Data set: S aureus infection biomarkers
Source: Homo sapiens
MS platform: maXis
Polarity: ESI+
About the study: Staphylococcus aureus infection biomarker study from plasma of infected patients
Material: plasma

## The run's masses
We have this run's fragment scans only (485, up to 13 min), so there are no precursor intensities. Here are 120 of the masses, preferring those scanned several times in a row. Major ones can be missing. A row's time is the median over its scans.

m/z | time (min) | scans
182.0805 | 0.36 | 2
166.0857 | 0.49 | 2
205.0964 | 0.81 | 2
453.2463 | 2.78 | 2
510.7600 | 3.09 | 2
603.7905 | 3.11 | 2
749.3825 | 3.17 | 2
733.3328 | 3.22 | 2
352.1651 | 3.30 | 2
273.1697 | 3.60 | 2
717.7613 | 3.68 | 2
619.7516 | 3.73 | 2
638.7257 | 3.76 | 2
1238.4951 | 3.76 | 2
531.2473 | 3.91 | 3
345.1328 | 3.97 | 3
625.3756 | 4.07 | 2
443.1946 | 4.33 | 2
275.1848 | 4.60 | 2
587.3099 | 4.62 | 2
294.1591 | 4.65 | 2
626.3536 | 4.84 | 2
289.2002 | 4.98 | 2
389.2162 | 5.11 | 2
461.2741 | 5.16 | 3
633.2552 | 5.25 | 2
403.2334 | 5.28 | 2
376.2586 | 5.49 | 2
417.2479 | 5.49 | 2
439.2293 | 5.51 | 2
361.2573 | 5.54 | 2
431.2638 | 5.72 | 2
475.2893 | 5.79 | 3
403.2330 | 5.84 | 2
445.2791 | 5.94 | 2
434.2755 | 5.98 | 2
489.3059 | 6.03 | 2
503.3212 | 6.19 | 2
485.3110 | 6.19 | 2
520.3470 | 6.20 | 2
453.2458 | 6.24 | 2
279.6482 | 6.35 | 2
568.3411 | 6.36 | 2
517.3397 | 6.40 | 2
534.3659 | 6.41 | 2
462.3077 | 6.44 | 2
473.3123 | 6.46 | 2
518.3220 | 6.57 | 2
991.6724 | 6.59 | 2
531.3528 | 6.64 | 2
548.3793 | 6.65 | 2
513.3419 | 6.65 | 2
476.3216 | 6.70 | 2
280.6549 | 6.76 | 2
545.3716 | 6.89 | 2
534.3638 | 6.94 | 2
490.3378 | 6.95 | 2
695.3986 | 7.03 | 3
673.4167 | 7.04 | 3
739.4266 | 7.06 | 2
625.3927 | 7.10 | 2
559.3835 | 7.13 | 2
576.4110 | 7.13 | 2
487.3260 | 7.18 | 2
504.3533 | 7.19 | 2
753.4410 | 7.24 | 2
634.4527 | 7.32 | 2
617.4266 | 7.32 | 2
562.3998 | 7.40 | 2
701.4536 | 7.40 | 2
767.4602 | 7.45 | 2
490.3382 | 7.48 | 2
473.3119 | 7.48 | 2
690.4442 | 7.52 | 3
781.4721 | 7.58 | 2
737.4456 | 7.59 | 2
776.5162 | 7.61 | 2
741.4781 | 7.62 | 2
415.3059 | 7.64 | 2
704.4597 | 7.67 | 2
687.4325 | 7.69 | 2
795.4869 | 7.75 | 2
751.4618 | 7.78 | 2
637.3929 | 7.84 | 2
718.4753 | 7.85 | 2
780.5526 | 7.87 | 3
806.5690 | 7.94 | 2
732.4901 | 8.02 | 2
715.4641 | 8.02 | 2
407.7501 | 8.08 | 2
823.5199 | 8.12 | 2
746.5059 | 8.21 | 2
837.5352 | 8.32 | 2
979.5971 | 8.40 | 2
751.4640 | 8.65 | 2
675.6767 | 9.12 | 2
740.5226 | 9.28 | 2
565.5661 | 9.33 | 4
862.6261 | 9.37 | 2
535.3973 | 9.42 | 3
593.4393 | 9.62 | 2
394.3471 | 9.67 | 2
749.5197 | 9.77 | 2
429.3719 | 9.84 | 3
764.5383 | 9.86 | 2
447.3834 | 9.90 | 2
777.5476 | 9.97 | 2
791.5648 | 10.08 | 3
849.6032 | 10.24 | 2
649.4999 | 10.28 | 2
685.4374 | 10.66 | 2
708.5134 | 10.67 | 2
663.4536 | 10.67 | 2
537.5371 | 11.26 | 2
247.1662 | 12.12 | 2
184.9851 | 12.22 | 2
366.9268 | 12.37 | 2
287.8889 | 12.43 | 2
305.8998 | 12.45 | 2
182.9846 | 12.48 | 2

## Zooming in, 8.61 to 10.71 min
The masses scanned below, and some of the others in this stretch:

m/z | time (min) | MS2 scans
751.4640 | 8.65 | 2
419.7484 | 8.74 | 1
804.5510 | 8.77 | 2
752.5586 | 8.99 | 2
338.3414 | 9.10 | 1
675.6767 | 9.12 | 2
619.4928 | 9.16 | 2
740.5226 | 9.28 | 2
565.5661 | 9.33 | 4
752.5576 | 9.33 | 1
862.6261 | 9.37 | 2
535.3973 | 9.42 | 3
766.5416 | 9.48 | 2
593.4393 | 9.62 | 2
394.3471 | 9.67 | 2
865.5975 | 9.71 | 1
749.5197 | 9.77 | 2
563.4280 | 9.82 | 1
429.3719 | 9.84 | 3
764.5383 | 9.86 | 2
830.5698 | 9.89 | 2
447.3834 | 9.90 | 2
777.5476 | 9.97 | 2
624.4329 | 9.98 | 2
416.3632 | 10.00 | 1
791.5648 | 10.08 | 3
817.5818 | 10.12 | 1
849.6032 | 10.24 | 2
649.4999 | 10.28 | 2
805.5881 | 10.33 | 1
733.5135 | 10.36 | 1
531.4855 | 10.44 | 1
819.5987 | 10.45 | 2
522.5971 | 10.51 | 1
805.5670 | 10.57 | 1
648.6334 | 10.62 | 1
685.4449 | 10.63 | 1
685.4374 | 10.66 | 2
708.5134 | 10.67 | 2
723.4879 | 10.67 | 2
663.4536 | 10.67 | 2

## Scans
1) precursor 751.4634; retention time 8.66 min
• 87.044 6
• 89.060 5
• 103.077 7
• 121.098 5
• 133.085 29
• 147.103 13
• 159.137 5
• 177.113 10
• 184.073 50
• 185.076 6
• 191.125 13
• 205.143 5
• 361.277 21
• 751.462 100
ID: By mass alone: 89.060 C4H9O2+, 87.044 C4H7O2+.

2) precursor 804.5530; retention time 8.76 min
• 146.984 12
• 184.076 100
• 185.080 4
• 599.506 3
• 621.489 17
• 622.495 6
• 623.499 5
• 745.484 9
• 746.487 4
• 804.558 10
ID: Lipid PC 38:7 (C46H78NO8P, [M+H]+); chains and positions are not fixed.
Fragment ions:
- 804.558 C46H79NO8P+ precursor
- 184.076 C12H10NO+
- 146.984 C4H4O4P+

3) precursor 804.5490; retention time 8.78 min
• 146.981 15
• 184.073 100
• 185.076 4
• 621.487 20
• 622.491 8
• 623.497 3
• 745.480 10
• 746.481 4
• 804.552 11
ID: Lipid PC 38:7 (C46H78NO8P, [M+H]+); chains and positions are not fixed.
Fragment ions:
- 804.552 C46H79NO8P+ precursor
- 745.480 C43H70O8P+
- 184.073 C5H15NO4P+

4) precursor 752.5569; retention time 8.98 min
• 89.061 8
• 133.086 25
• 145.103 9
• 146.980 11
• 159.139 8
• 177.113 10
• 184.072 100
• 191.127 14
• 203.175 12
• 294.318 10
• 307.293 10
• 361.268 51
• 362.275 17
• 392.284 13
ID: The ion is C43H79NO7P+. Likely class: Glycerophospholipids.
Fragment ions:
- 191.127 C9H19O4+
- 184.072 C5H15NO4P+

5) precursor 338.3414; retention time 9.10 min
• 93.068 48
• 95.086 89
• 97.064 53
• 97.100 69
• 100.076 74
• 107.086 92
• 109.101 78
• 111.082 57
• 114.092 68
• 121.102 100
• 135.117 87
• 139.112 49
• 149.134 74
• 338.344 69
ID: By mass alone: 139.112 C9H15O+, 135.117 C10H15+, 114.092 C6H12NO+, 109.101 C8H13+, 107.086 C8H11+, 100.076 C5H10NO+, 97.100 C7H13+, 95.086 C7H11+.

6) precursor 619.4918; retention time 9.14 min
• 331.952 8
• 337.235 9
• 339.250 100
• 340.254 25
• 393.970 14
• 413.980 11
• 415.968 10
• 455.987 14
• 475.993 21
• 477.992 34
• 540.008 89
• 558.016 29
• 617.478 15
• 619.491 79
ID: Best ion formula, uncertain: C36H68NaO6+. This ion alone may not settle the call. Some main peaks are unassigned, so the spectrum may be mixed.

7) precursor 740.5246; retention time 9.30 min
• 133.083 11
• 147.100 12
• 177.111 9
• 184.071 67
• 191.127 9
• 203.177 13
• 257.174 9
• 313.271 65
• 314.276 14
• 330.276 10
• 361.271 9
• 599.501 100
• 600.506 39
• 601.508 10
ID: The ion is C41H75NO8P+. Likely class: Glycerophospholipids.
Fragment ions:
- 599.501 C39H67O4+
- 361.271 C23H37O3+
- 330.276 C22H36NO+
- 313.271 C19H37O3+
- 257.174 C14H25O4+
- 203.177 C15H23+
- 191.127 C9H19O4+
- 184.071 C5H15NO4P+
- 147.100 C7H15O3+

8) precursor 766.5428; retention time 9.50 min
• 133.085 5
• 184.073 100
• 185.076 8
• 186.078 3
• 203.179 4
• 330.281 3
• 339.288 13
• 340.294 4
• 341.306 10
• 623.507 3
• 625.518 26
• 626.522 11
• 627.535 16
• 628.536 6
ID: Best ion formula, uncertain: C43H77NO8P+. Likely class: Glycerophospholipids. This scan alone may not settle the call.
Fragment ions:
- 627.535 C41H71O4+
- 625.518 C41H69O4+
- 339.288 C21H39O3+
- 203.179 C15H23+
- 184.073 C5H15NO4P+

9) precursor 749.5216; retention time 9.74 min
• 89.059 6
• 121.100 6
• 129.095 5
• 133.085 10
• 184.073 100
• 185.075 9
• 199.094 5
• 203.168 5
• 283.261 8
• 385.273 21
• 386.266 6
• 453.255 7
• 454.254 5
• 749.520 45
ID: Probably SM 37:7;O3, C42H73N2O7P, as [M+H]+.
Fragment ions:
- 749.520 C42H74N2O7P+ precursor
- 283.261 C18H35O2+
- 184.073 C5H15NO4P+
- 121.100 C9H13+

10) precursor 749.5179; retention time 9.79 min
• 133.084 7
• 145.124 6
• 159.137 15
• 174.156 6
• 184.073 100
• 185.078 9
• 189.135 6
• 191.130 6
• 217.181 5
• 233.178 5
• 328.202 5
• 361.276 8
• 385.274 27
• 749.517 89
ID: A weak lead: SM 37:7;O3, C42H73N2O7P, [M+H]+. This scan alone may not settle the call.
Fragment ions:
- 749.517 C42H74N2O7P+ precursor
- 184.073 C5H15NO4P+
- 159.137 C9H19O2+

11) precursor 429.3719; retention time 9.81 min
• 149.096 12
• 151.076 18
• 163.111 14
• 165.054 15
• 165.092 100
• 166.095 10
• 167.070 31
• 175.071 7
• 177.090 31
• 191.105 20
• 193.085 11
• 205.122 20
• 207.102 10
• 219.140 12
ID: The ion is C29H49O2+. This scan alone may not settle the call.

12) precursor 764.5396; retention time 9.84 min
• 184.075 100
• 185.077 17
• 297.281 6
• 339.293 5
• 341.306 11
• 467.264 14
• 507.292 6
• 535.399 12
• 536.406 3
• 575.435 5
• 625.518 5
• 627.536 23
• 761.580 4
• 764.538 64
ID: Probably PC 32:1;O2, C40H78NO10P, as [M+H]+.
Fragment ions:
- 764.538 C40H79NO10P+ precursor
- 184.075 C12H10NO+

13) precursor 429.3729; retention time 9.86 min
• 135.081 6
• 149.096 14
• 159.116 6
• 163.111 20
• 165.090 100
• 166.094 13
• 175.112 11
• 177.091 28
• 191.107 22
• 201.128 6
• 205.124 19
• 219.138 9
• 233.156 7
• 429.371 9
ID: The ion is C29H49O2+. Likely class: Prenol lipids.
Fragment ions:
- 429.371 C29H49O2+ precursor
- 219.138 C14H19O2+
- 201.128 C14H17O+
- 191.107 C12H15O2+
- 177.091 C11H13O2+
- 175.112 C12H15O+
- 165.090 C10H13O2+
- 163.111 C11H15O+
- 159.116 C12H15+
- 149.096 C10H13O+
Candidates, with the chance of each:
- Cc1c(C)c2c(c(C)c1O)C=CC(C)(CCCC(C)CCCC(C)CCCC(C)C)O2 as [M+H]+, p=12%
- Tocopherylquinone, CC1=C(C)C(=O)C(CCC(C)(O)CCCC(C)CCCC(C)CCCC(C)C)=C(C)C1=O as [M+H-H2O]+, p=9%
- Cc1c(C)c2c(c(C)c1O)CCC(C)(CCCC(C)CCCC(C)CCCC(C)(C)O)O2 as [M+H-H2O]+, p=4%
- 13-hydroxy-alpha-tocopherol, Cc1c(C)c2c(c(C)c1O)CCC(C)(CCCC(C)CCCC(C)CCCC(C)CO)O2 as [M+H-H2O]+, p=3%
- other, p=72%

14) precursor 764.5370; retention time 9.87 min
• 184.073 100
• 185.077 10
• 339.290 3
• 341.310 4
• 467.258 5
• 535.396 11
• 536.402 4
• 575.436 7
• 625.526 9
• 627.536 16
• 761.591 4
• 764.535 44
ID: A weak lead: PC 32:1;O2, C40H78NO10P, [M+H]+. This scan alone may not settle the call.
Fragment ions:
- 764.535 C40H79NO10P+ precursor
- 184.073 C5H15NO4P+

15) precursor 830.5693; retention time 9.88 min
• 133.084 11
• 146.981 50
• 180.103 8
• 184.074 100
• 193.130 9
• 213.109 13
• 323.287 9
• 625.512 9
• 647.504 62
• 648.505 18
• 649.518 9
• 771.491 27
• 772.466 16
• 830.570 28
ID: Probably PC 40:8, C48H80NO8P, as [M+H]+.
Fragment ions:
- 830.570 C48H81NO8P+ precursor
- 771.491 C45H72O8P+

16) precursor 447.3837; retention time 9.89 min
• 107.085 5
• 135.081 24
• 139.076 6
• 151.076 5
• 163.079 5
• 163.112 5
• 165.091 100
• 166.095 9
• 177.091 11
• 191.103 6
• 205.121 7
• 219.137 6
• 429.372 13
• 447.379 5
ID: The ion is C29H51O3+. Likely class: Prenol lipids.
Fragment ions:
- 447.379 C29H51O3+ precursor
- 429.372 C29H49O2+
- 219.137 C14H19O2+
- 205.121 C13H17O2+
- 177.091 C11H13O2+
- 165.091 C10H13O2+
- 163.112 C11H15O+
- 151.076 C9H11O2+
- 135.081 C9H11O+
- 107.085 C8H11+

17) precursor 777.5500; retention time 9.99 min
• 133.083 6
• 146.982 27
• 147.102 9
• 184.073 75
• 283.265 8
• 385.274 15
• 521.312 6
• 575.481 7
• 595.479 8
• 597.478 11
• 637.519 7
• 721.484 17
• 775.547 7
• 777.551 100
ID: Losses from the precursor: C4H8 to 721.484. By mass alone: 147.102 C7H15O3+.

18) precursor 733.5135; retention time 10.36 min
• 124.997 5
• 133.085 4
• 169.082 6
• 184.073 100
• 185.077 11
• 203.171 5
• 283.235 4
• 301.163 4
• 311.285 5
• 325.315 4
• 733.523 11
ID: Tentative formulas, best first: C38H74N2O9P+, score 0.14.

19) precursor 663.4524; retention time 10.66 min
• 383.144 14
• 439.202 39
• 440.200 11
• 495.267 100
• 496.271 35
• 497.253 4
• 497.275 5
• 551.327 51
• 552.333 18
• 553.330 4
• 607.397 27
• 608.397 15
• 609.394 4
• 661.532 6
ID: Tris(2,4-di-tert-butylphenyl)phosphate, C42H63O4P, [M+H]+, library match (level 2). SMILES CC(C)(C)c1ccc(OP(=O)(Oc2ccc(C(C)(C)C)cc2C(C)(C)C)Oc2ccc(C(C)(C)C)cc2C(C)(C)C)c(C(C)(C)C)c1. Belongs to Organic phosphoric acids and derivatives.
Fragment ions:
- 608.397 C38H57O4P+•
- 551.327 C34H48O4P+
- 495.267 C30H40O4P+
- 439.202 C26H32O4P+

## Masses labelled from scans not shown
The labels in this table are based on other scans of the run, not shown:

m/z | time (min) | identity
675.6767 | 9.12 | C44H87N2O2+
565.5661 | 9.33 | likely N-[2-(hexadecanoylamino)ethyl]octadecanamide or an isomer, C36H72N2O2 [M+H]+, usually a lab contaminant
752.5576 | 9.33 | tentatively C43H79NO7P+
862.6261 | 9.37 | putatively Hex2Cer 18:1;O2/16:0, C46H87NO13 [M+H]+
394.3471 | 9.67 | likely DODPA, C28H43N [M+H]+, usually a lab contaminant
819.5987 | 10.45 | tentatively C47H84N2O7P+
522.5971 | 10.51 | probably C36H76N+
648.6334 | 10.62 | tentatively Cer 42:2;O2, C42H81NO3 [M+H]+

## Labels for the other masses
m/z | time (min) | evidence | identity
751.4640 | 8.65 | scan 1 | unlabelled
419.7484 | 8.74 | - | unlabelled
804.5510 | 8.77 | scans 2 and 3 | PC 38:7, C46H78NO8P [M+H]+
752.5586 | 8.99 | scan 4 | C43H79NO7P+
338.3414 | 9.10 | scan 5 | unlabelled
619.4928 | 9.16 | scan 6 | tentatively C36H68NaO6+ (the spectrum may be mixed)
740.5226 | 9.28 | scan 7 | C41H75NO8P+
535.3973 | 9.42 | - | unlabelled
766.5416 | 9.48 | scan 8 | tentatively C43H77NO8P+
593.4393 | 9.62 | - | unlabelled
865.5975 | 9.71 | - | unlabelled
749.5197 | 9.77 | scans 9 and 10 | likely SM 37:7;O3, C42H73N2O7P [M+H]+
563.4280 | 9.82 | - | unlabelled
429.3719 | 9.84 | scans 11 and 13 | probably C29H49O2+
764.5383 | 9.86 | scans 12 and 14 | likely PC 32:1;O2, C40H78NO10P [M+H]+
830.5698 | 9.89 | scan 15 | likely PC 40:8, C48H80NO8P [M+H]+
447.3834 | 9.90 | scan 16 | C29H51O3+
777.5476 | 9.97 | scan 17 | unlabelled
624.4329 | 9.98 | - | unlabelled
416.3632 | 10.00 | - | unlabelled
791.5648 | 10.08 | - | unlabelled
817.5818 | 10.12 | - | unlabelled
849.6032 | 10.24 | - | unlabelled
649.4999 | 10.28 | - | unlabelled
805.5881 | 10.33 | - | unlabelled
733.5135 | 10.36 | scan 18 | unlabelled
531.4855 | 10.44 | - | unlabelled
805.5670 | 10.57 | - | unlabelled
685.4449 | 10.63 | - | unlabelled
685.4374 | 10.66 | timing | probably [M+Na]+ of the molecule that gives 663.4536 (putatively Tris(2,4-di-tert-butylphenyl)phosphate), usually a lab contaminant
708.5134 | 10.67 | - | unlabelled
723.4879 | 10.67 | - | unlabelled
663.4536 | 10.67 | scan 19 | putatively Tris(2,4-di-tert-butylphenyl)phosphate, C42H63O4P [M+H]+, usually a lab contaminant

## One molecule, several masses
- At 10.67 min, 2 masses probably come from one molecule, putatively Tris(2,4-di-tert-butylphenyl)phosphate (C42H63O4P), usually a lab contaminant: 663.4536 [M+H]+ and 685.4374 [M+Na]+.